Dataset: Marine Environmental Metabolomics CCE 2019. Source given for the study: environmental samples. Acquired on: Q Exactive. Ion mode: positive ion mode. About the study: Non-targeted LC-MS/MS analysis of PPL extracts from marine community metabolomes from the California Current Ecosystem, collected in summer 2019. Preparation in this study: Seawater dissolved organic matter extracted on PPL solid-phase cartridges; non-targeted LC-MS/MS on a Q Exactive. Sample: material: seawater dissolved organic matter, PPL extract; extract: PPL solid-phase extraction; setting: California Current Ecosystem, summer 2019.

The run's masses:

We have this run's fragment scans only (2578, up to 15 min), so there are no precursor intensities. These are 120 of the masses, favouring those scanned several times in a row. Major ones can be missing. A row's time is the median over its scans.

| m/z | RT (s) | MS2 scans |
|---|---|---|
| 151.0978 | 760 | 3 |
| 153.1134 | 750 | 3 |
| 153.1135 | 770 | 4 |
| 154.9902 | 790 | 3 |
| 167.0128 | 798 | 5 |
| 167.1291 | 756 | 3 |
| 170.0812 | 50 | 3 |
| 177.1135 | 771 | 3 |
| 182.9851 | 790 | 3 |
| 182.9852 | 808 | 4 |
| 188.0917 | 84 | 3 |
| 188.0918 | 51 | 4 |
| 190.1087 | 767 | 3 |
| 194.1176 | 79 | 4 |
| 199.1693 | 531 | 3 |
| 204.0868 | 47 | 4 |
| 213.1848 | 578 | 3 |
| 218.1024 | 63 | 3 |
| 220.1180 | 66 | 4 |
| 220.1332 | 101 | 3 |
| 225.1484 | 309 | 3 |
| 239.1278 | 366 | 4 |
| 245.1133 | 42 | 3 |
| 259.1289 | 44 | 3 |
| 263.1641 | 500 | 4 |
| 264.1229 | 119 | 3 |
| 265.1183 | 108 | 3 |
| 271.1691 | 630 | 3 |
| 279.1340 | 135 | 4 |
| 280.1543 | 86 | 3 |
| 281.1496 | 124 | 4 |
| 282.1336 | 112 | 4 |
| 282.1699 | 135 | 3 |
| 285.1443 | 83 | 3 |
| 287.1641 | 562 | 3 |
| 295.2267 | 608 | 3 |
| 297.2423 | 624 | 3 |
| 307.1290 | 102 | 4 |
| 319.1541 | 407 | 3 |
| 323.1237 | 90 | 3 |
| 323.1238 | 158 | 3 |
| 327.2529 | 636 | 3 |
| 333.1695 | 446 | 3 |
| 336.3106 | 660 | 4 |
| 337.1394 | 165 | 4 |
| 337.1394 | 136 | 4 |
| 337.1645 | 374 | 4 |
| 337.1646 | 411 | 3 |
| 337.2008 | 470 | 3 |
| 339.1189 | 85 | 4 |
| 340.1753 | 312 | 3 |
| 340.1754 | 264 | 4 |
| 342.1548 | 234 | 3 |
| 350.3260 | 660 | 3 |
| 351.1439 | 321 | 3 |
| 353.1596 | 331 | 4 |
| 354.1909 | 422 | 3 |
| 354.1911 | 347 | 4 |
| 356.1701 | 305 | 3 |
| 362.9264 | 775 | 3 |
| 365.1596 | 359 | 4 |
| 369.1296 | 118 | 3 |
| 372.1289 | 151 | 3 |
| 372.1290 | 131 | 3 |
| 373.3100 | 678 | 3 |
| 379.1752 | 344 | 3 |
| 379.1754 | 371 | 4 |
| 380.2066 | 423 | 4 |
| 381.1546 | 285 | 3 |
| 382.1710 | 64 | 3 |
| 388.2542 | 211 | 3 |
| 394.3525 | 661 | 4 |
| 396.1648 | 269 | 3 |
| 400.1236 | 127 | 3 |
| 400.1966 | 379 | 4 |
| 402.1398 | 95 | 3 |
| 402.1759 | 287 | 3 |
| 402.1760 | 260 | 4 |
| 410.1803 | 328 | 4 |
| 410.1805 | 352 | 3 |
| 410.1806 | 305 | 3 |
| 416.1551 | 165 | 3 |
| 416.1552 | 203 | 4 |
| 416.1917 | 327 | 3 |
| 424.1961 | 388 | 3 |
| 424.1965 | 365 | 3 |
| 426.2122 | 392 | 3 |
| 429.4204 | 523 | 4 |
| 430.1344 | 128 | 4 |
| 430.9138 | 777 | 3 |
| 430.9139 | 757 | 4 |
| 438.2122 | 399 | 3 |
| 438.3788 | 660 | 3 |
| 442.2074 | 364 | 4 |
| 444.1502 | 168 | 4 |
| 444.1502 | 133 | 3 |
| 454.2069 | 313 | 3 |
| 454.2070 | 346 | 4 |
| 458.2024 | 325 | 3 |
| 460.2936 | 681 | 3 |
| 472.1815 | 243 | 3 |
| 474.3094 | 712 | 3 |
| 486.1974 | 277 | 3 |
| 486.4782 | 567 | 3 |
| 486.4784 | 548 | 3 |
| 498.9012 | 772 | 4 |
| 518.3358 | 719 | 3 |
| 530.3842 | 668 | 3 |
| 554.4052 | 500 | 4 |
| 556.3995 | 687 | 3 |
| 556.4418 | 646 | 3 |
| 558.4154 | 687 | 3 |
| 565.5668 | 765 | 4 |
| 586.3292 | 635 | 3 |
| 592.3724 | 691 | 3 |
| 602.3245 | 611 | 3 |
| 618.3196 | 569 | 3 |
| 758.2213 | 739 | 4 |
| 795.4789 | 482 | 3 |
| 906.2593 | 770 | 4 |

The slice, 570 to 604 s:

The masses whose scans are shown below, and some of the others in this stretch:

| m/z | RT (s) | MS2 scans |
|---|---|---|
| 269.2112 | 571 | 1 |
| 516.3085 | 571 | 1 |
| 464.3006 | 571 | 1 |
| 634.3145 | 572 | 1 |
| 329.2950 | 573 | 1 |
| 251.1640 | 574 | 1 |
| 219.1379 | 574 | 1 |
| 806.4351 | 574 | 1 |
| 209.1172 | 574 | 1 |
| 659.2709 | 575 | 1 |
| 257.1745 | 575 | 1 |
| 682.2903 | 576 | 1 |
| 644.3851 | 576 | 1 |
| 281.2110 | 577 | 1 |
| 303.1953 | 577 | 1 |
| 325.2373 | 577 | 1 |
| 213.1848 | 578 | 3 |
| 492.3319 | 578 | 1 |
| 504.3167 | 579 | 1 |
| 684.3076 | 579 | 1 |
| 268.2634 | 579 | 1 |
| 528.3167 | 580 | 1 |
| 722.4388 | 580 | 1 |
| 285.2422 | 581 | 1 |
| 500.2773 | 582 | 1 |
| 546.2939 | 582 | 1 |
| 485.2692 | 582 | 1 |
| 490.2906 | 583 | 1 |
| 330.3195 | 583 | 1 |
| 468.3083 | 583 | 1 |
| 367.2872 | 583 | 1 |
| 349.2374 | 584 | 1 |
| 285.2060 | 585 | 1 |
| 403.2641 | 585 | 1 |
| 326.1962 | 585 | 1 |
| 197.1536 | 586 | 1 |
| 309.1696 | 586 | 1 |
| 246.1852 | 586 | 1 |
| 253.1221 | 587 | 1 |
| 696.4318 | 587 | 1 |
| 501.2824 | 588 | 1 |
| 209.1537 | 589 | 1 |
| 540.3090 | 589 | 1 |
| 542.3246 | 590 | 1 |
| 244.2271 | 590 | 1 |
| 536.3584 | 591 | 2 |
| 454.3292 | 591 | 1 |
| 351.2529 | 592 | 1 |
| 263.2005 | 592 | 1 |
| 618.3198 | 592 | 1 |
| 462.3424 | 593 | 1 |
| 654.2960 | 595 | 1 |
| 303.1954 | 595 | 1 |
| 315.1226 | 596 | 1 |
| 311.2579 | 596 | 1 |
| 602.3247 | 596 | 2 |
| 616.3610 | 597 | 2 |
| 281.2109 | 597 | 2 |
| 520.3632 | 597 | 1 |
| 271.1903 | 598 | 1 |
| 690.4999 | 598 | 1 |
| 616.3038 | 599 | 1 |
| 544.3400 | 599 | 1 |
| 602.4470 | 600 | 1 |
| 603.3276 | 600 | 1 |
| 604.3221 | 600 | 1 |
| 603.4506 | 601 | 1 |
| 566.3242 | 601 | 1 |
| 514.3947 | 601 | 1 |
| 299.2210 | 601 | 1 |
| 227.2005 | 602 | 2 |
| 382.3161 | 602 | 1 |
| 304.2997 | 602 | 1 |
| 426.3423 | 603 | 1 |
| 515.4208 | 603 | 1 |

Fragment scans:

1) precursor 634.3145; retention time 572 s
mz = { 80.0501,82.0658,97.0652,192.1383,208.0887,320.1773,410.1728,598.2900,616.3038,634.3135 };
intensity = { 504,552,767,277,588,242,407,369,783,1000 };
Fragments with one fitting formula: 97.0652 C6H9O+, 82.0658 C5H8N+, 80.0501 C5H6N+.

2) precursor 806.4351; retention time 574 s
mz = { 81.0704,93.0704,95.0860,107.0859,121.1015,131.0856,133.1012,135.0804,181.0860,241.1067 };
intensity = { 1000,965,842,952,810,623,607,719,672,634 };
Fragments with one fitting formula: 135.0804 C9H11O+, 131.0856 C10H11+, 107.0859 C8H11+, 95.0860 C7H11+, 93.0704 C7H9+, 81.0704 C6H9+.

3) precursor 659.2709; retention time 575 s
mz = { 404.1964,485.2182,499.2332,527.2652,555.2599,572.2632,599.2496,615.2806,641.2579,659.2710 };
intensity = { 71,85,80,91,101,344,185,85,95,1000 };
Ion formula probably C35H39N4O9+.

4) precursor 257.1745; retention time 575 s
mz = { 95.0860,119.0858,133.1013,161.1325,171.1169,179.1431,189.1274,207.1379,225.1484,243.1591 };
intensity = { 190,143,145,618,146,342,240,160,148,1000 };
Tentatively the lipid FA 13:2;O2 methyl ester (C14H24O4, [M+H]+).
Peak formulas, by exact mass:
95.0860 C7H11+
119.0858 C9H11+
161.1325 C12H17+
171.1169 C13H15+
179.1431 C12H19O+ (loss of C2H6O3)
189.1274 C13H17O+
207.1379 C13H19O2+
225.1484 C13H21O3+ (loss of CH4O)
243.1591 C13H23O4+ (loss of CH2)

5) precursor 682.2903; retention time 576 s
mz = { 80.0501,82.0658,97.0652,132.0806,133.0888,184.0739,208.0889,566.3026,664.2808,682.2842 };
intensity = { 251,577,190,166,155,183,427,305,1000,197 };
Neutral losses: H2O to 664.2808. Fragments with one fitting formula: 97.0652 C6H9O+, 82.0658 C5H8N+, 80.0501 C5H6N+.

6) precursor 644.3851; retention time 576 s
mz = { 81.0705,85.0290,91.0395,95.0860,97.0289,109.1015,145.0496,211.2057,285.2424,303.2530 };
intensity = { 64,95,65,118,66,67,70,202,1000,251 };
Ion formula probably C29H58NO14+.
Peak formulas, by exact mass:
81.0705 C6H9+
85.0290 C4H5O2+
91.0395 C3H7O3+
95.0860 C7H11+
97.0289 C5H5O2+
109.1015 C8H13+
145.0496 C6H9O4+
211.2057 C14H27O+
285.2424 C17H33O3+
303.2530 C17H35O4+

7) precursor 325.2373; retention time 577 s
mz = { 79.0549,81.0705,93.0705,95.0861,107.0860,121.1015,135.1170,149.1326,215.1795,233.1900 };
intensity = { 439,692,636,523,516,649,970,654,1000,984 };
Probably MG 16:3, C19H32O4, as [M+H]+.
Peak formulas, by exact mass:
79.0549 C6H7+
81.0705 C6H9+
93.0705 C7H9+
95.0861 C7H11+
107.0860 C8H11+
135.1170 C10H15+
149.1326 C11H17+
215.1795 C16H23+
233.1900 C16H25O+ (loss of C3H8O3)

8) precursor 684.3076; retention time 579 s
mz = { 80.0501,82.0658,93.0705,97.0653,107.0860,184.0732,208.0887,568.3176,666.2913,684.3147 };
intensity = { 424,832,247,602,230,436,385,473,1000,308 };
Fragments with one fitting formula: 107.0860 C8H11+, 97.0653 C6H9O+, 93.0705 C7H9+, 82.0658 C5H8N+, 80.0501 C5H6N+.

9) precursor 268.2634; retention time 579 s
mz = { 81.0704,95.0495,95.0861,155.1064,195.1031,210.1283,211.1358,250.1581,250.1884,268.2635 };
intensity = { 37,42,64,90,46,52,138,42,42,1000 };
Ion formula C17H34NO+; adduct and structure open. This scan alone may not settle the call.

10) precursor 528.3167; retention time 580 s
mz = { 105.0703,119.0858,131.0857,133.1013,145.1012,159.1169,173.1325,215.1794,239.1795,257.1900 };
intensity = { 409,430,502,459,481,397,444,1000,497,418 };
Ion formula probably C27H46NO9+.
Peak formulas, by exact mass:
105.0703 C8H9+
119.0858 C9H11+
131.0857 C10H11+
159.1169 C12H15+
173.1325 C13H17+
215.1794 C16H23+
239.1795 C18H23+
257.1900 C18H25O+

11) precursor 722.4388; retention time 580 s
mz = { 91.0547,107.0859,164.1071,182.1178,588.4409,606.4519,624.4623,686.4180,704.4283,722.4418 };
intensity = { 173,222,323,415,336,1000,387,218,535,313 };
Neutral losses: H3PO4 to 624.4623. Fragments with one fitting formula: 164.1071 C10H14NO+, 107.0859 C8H11+, 91.0547 C7H7+.

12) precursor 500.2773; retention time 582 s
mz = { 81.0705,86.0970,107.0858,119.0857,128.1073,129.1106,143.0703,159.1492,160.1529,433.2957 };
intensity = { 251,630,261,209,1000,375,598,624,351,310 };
Tentatively the lipid LPE 20:5 (C25H42NO7P, [M+H]+). This scan alone may not settle the call.
Peak formulas, by exact mass:
81.0705 C6H9+
86.0970 C5H12N+
107.0858 C8H11+
119.0857 C9H11+
128.1073 C7H14NO+
143.0703 C7H11O3+

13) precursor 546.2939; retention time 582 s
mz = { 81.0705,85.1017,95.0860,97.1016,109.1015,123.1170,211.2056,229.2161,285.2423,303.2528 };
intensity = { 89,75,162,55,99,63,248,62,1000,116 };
Tentatively the lipid SQMG 14:0 (C23H44O11S, [M+NH4]+).
Peak formulas, by exact mass:
81.0705 C6H9+
85.1017 C6H13+
95.0860 C7H11+
97.1016 C7H13+
109.1015 C8H13+
123.1170 C9H15+
211.2056 C14H27O+
229.2161 C14H29O2+
285.2423 C17H33O3+

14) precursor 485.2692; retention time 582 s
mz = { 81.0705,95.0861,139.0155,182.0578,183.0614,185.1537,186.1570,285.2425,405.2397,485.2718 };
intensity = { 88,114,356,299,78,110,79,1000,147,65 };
Fragments with one fitting formula: 95.0861 C7H11+, 81.0705 C6H9+.

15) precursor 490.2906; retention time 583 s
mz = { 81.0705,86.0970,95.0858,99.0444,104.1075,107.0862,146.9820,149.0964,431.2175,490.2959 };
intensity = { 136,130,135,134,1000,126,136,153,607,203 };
Probably LPC 14:0, C22H46NO7P, as [M+Na]+.
Peak formulas, by exact mass:
81.0705 C6H9+
86.0970 C5H12N+
95.0858 C7H11+
99.0444 C5H7O2+
104.1075 C5H14NO+
107.0862 C8H11+
146.9820 C2H5NaO4P+
149.0964 C10H13O+
431.2175 C19H37NaO7P+ (loss of C3H9N)
490.2959 precursor

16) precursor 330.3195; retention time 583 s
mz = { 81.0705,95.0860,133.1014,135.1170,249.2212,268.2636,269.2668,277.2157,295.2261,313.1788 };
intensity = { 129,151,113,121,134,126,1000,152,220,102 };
Ion formula probably C19H41N2O2+. The selected precursor is its M+1 isotope peak.

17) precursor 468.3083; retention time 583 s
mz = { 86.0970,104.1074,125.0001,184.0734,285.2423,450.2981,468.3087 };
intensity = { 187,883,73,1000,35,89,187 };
Comes out with scan 15, and the two masses fit one molecule, C22H46NO7P, as [M+Na]+ there and [M+H]+ here. [M+H]+ of LPC 14:0, C22H46NO7P (rule-based lipid annotation). Branching and the place of the chain on the backbone are not determined.
Peak formulas, by exact mass:
86.0970 C5H12N+
104.1074 C5H14NO+
125.0001 C2H6O4P+
184.0734 C5H15NO4P+
450.2981 C22H45NO6P+ (loss of H2O)
468.3087 precursor

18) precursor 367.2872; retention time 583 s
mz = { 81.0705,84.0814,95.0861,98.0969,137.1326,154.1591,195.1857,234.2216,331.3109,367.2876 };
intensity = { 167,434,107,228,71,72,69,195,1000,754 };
Neutral losses: HCl to 331.3109. Fragments with one fitting formula: 154.1591 C10H20N+, 137.1326 C10H17+, 98.0969 C6H12N+, 95.0861 C7H11+, 84.0814 C5H10N+, 81.0705 C6H9+.

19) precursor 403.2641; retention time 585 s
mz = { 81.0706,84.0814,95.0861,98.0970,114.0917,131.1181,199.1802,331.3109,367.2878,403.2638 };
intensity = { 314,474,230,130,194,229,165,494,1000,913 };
Neutral losses: HCl to 367.2878. Fragments with one fitting formula: 131.1181 C6H15N2O+, 114.0917 C6H12NO+, 98.0970 C6H12N+, 95.0861 C7H11+, 84.0814 C5H10N+, 81.0706 C6H9+.

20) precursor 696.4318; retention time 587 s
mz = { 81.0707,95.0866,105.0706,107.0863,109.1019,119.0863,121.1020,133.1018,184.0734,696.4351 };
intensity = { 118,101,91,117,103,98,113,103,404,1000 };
Fragments with one fitting formula: 119.0863 C9H11+, 109.1019 C8H13+, 107.0863 C8H11+, 105.0706 C8H9+.

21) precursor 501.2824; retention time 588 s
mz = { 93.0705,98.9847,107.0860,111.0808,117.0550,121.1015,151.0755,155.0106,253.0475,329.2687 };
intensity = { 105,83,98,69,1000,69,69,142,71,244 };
Tentatively the lipid LPG 16:0;O (C22H45O10P, [M+H]+).
Peak formulas, by exact mass:
93.0705 C7H9+
98.9847 H4O4P+
107.0860 C8H11+
111.0808 C7H11O+
117.0550 C5H9O3+
151.0755 C9H11O2+
155.0106 C3H8O5P+
253.0475 C8H14O7P+
329.2687 C19H37O4+

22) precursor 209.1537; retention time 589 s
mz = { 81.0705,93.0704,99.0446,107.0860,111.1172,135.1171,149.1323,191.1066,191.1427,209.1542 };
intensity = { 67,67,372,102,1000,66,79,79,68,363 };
Ion formula C13H21O2+; adduct and structure open.
Peak formulas, by exact mass:
81.0705 C6H9+
93.0704 C7H9+
99.0446 C5H7O2+
107.0860 C8H11+
111.1172 C8H15+ (loss of C5H6O2)
135.1171 C10H15+ (loss of C3H6O2)
149.1323 C11H17+ (loss of C2H4O2)
191.1427 C13H19O+ (loss of H2O)
209.1542 precursor

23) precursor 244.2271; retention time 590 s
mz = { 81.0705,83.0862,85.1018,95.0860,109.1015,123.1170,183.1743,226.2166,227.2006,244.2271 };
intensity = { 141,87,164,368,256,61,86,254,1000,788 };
[M+H]+ of C14H29NO2; a weak lead is N-lauroylethanolamine, CCCCCCCCCCCC(=O)NCCO or something close to it.
Peak formulas, by exact mass:
81.0705 C6H9+
83.0862 C6H11+
85.1018 C6H13+
95.0860 C7H11+
109.1015 C8H13+
123.1170 C9H15+
183.1743 C12H23O+ (loss of C2H7NO)
226.2166 C14H28NO+ (loss of H2O)
227.2006 C14H27O2+ (loss of NH3)
244.2271 precursor

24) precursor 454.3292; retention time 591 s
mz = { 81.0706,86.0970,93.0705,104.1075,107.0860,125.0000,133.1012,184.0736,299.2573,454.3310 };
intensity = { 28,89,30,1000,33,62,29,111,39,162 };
Probably LPC O-14:0, C22H48NO6P, as [M+H]+.
Peak formulas, by exact mass:
86.0970 C5H12N+
104.1075 C5H14NO+
125.0000 C2H6O4P+
184.0736 C5H15NO4P+
454.3310 precursor

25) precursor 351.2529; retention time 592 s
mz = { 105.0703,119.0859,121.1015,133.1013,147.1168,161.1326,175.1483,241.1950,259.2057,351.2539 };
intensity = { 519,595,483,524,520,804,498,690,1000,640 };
Probably MG 18:4, C21H34O4, as [M+H]+.
Peak formulas, by exact mass:
105.0703 C8H9+
119.0859 C9H11+
147.1168 C11H15+
161.1326 C12H17+
175.1483 C13H19+
241.1950 C18H25+
259.2057 C18H27O+ (loss of C3H8O3)
351.2539 precursor

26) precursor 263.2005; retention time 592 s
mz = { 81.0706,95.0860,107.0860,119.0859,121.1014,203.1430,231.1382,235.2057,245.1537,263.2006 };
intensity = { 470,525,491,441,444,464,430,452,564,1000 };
Ion formula C17H27O2+; adduct and structure open.
Peak formulas, by exact mass:
81.0706 C6H9+
95.0860 C7H11+
107.0860 C8H11+
119.0859 C9H11+
203.1430 C14H19O+ (loss of C3H8O)
235.2057 C16H27O+ (loss of CO)
263.2006 precursor

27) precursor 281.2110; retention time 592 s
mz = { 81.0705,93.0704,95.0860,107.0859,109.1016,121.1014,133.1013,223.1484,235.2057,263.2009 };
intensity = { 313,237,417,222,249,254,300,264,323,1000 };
Ion formula C17H29O3+; adduct and structure open.
Peak formulas, by exact mass:
81.0705 C6H9+
93.0704 C7H9+
95.0860 C7H11+
107.0859 C8H11+
109.1016 C8H13+
235.2057 C16H27O+ (loss of CH2O2)
263.2009 C17H27O2+ (loss of H2O)

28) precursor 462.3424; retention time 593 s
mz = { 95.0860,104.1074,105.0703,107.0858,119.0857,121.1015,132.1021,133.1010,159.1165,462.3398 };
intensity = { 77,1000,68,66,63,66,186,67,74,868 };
Candidate ion formulas, none certain: C24H48NO7+, score 0.71. Assuming C24H48NO7+: assigned ions: 159.1165 C12H15+, 119.0857 C9H11+, 107.0858 C8H11+, 105.0703 C8H9+, 95.0860 C7H11+.

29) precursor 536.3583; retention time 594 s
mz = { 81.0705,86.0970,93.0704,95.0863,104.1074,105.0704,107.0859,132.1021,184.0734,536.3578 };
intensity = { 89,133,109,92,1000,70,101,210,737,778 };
Candidate ion formulas, none certain: C30H50NO7+, score 0.88. Assuming C30H50NO7+: fragment formulas: 132.1021 C6H14NO2+, 107.0859 C8H11+, 105.0704 C8H9+, 104.1074 C5H14NO+, 95.0863 C7H11+, 93.0704 C7H9+, 86.0970 C5H12N+, 81.0705 C6H9+.

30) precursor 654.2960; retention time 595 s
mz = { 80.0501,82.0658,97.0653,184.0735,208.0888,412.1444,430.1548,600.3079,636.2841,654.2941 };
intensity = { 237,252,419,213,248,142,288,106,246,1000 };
Candidate ion formulas, none certain: C41H40N3O5+, score 0.54. Top candidate: [M+H]+ of C41H39N3O5. Assuming C41H40N3O5+: assigned product ions: 412.1444 C28H18N3O+, 97.0653 C6H9O+, 82.0658 C5H8N+, 80.0501 C5H6N+.

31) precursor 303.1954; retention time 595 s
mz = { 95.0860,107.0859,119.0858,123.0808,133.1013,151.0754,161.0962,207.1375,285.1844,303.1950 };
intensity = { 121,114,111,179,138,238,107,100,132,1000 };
Ion formula C19H27O3+; adduct and structure open.
Peak formulas, by exact mass:
95.0860 C7H11+
107.0859 C8H11+
119.0858 C9H11+
123.0808 C8H11O+
151.0754 C9H11O2+
161.0962 C11H13O+
303.1950 precursor

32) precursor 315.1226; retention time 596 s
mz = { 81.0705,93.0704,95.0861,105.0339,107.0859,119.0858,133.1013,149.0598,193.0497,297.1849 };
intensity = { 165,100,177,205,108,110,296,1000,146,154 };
[M+H]+ of C18H18O5; best candidate, uncertain: Diethylene glycol dibenzoate, O=C(OCCOCCOC(=O)c1ccccc1)c1ccccc1.
Structure candidates for C18H18O5 [M+H]+, most likely first:
Diethylene glycol dibenzoate, O=C(OCCOCCOC(=O)c1ccccc1)c1ccccc1: 0.50
not listed: 0.50
Peak formulas, by exact mass:
81.0705 C6H9+
93.0704 C7H9+
95.0861 C7H11+
105.0339 C7H5O+
107.0859 C8H11+
119.0858 C9H11+
149.0598 C9H9O2+
193.0497 C10H9O4+

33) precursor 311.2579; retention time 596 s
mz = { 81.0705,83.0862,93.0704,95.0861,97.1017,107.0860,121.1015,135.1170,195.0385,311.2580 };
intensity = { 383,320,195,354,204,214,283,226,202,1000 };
Ion formula C19H35O3+; adduct and structure open.
Peak formulas, by exact mass:
81.0705 C6H9+
83.0862 C6H11+
93.0704 C7H9+
95.0861 C7H11+
97.1017 C7H13+
107.0860 C8H11+
135.1170 C10H15+
311.2580 precursor

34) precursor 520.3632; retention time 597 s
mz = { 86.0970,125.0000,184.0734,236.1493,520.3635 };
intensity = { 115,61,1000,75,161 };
Candidate ion formulas, none certain: C30H50NO6+, score 0.88. Assuming C30H50NO6+: peaks explained: 236.1493 C10H22NO5+, 86.0970 C5H12N+.

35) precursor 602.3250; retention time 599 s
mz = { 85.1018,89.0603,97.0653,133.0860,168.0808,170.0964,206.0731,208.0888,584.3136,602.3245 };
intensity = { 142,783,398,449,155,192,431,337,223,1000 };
Level 4: C33H48NO7P | [M+H]+.
Peak formulas, by exact mass:
85.1018 C6H13+
97.0653 C6H9O+
168.0808 C12H10N+
170.0964 C12H12N+
584.3136 C33H47NO6P+ (loss of H2O)
602.3245 precursor

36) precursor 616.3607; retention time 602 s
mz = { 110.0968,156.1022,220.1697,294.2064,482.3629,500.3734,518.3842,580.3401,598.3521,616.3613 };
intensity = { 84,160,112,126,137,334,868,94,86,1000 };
Candidate ion formulas, none certain: C31H55NO9P+, score 0.89. Top candidate: [M+H]+ of C31H54NO9P. Assuming C31H55NO9P+: assigned ions: 598.3521 C31H53NO8P+, 580.3401 C31H51NO7P+, 518.3842 C31H52NO5+, 294.2064 C17H28NO3+, 220.1697 C14H22NO+, 156.1022 C8H14NO2+, 110.0968 C7H12N+. Neutral losses: 2 H2O to 580.3401, H3PO4 to 518.3842.

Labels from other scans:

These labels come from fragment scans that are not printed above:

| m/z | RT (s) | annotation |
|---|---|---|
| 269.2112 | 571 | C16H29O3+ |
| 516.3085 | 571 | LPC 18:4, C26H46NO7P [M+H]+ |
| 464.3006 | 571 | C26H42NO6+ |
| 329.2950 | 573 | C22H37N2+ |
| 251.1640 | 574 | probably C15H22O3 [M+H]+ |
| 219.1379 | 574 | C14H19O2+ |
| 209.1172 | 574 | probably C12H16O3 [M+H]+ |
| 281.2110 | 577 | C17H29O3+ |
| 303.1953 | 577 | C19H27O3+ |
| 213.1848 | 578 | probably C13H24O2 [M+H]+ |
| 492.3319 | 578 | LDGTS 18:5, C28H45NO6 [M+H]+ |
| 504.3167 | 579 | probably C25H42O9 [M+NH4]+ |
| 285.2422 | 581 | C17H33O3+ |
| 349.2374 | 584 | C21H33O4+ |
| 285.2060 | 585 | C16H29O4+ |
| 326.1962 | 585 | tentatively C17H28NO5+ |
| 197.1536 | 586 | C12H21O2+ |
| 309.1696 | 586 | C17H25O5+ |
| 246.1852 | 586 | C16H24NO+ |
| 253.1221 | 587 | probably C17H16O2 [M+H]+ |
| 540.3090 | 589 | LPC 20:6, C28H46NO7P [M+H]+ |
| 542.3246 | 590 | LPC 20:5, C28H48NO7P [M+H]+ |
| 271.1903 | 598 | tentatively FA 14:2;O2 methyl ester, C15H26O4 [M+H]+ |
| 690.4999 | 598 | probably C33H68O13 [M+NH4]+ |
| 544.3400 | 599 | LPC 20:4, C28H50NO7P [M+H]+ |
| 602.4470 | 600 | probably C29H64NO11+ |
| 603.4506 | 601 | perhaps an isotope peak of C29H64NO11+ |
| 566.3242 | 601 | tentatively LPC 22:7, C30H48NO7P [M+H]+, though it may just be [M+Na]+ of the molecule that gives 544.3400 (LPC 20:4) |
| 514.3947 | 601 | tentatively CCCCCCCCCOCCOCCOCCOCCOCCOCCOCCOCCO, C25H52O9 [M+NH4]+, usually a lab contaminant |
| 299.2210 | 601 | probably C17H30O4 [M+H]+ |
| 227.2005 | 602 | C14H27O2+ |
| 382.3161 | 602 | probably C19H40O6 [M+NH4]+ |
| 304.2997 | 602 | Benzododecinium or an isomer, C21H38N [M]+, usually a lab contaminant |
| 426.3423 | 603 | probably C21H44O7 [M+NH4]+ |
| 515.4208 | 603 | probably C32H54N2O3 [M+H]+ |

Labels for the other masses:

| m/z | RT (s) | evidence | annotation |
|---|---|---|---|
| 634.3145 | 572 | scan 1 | unlabelled |
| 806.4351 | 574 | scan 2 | unlabelled |
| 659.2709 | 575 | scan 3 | tentatively C35H39N4O9+ |
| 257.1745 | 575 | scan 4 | tentatively FA 13:2;O2 methyl ester, C14H24O4 [M+H]+ |
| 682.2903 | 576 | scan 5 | unlabelled |
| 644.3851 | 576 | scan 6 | tentatively C29H58NO14+ |
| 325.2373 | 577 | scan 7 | likely MG 16:3, C19H32O4 [M+H]+ |
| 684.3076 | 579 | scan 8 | unlabelled |
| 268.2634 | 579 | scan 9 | probably C17H34NO+ |
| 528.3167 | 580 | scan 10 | tentatively C27H46NO9+ |
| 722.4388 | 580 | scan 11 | unlabelled |
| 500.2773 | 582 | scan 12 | tentatively LPE 20:5, C25H42NO7P [M+H]+ |
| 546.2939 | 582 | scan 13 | tentatively SQMG 14:0, C23H44O11S [M+NH4]+ |
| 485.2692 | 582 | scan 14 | unlabelled |
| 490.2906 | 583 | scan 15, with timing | probably [M+Na]+ of the molecule that gives 468.3083 (LPC 14:0) |
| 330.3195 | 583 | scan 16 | perhaps an isotope peak of C19H41N2O2+ |
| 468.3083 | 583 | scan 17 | LPC 14:0, C22H46NO7P [M+H]+ |
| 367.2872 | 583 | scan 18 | unlabelled |
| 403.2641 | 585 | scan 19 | unlabelled |
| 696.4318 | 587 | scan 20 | unlabelled |
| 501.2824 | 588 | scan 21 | tentatively LPG 16:0;O, C22H45O10P [M+H]+ |
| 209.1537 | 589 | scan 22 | C13H21O2+ |
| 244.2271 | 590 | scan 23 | tentatively N-lauroylethanolamine or an isomer, C14H29NO2 [M+H]+ |
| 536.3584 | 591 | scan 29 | unlabelled |
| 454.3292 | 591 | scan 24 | likely LPC O-14:0, C22H48NO6P [M+H]+ |
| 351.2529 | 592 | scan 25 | likely MG 18:4, C21H34O4 [M+H]+ |
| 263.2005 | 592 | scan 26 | C17H27O2+ |
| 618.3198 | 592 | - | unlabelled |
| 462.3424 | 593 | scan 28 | unlabelled |
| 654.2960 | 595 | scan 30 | unlabelled |
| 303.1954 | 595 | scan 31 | C19H27O3+ |
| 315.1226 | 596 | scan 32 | tentatively Diethylene glycol dibenzoate, C18H18O5 [M+H]+, usually a lab contaminant |
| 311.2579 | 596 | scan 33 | C19H35O3+ |
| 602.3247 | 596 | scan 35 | probably C33H48NO7P [M+H]+ |
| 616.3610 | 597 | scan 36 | unlabelled |
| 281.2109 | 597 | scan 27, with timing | probably [M+H-H2O]+ of the molecule that gives 299.2210 (C17H30O4) |
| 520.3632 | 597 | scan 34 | unlabelled |
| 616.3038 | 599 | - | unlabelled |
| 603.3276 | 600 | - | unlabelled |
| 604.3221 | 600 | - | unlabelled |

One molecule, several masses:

- At 583 s, 2 masses probably come from one molecule, LPC 14:0 (C22H46NO7P): 468.3083 [M+H]+ and 490.2906 [M+Na]+.
- At 601 s, 2 masses probably come from one molecule, C17H30O4: 299.2210 [M+H]+ and 281.2109 [M+H-H2O]+.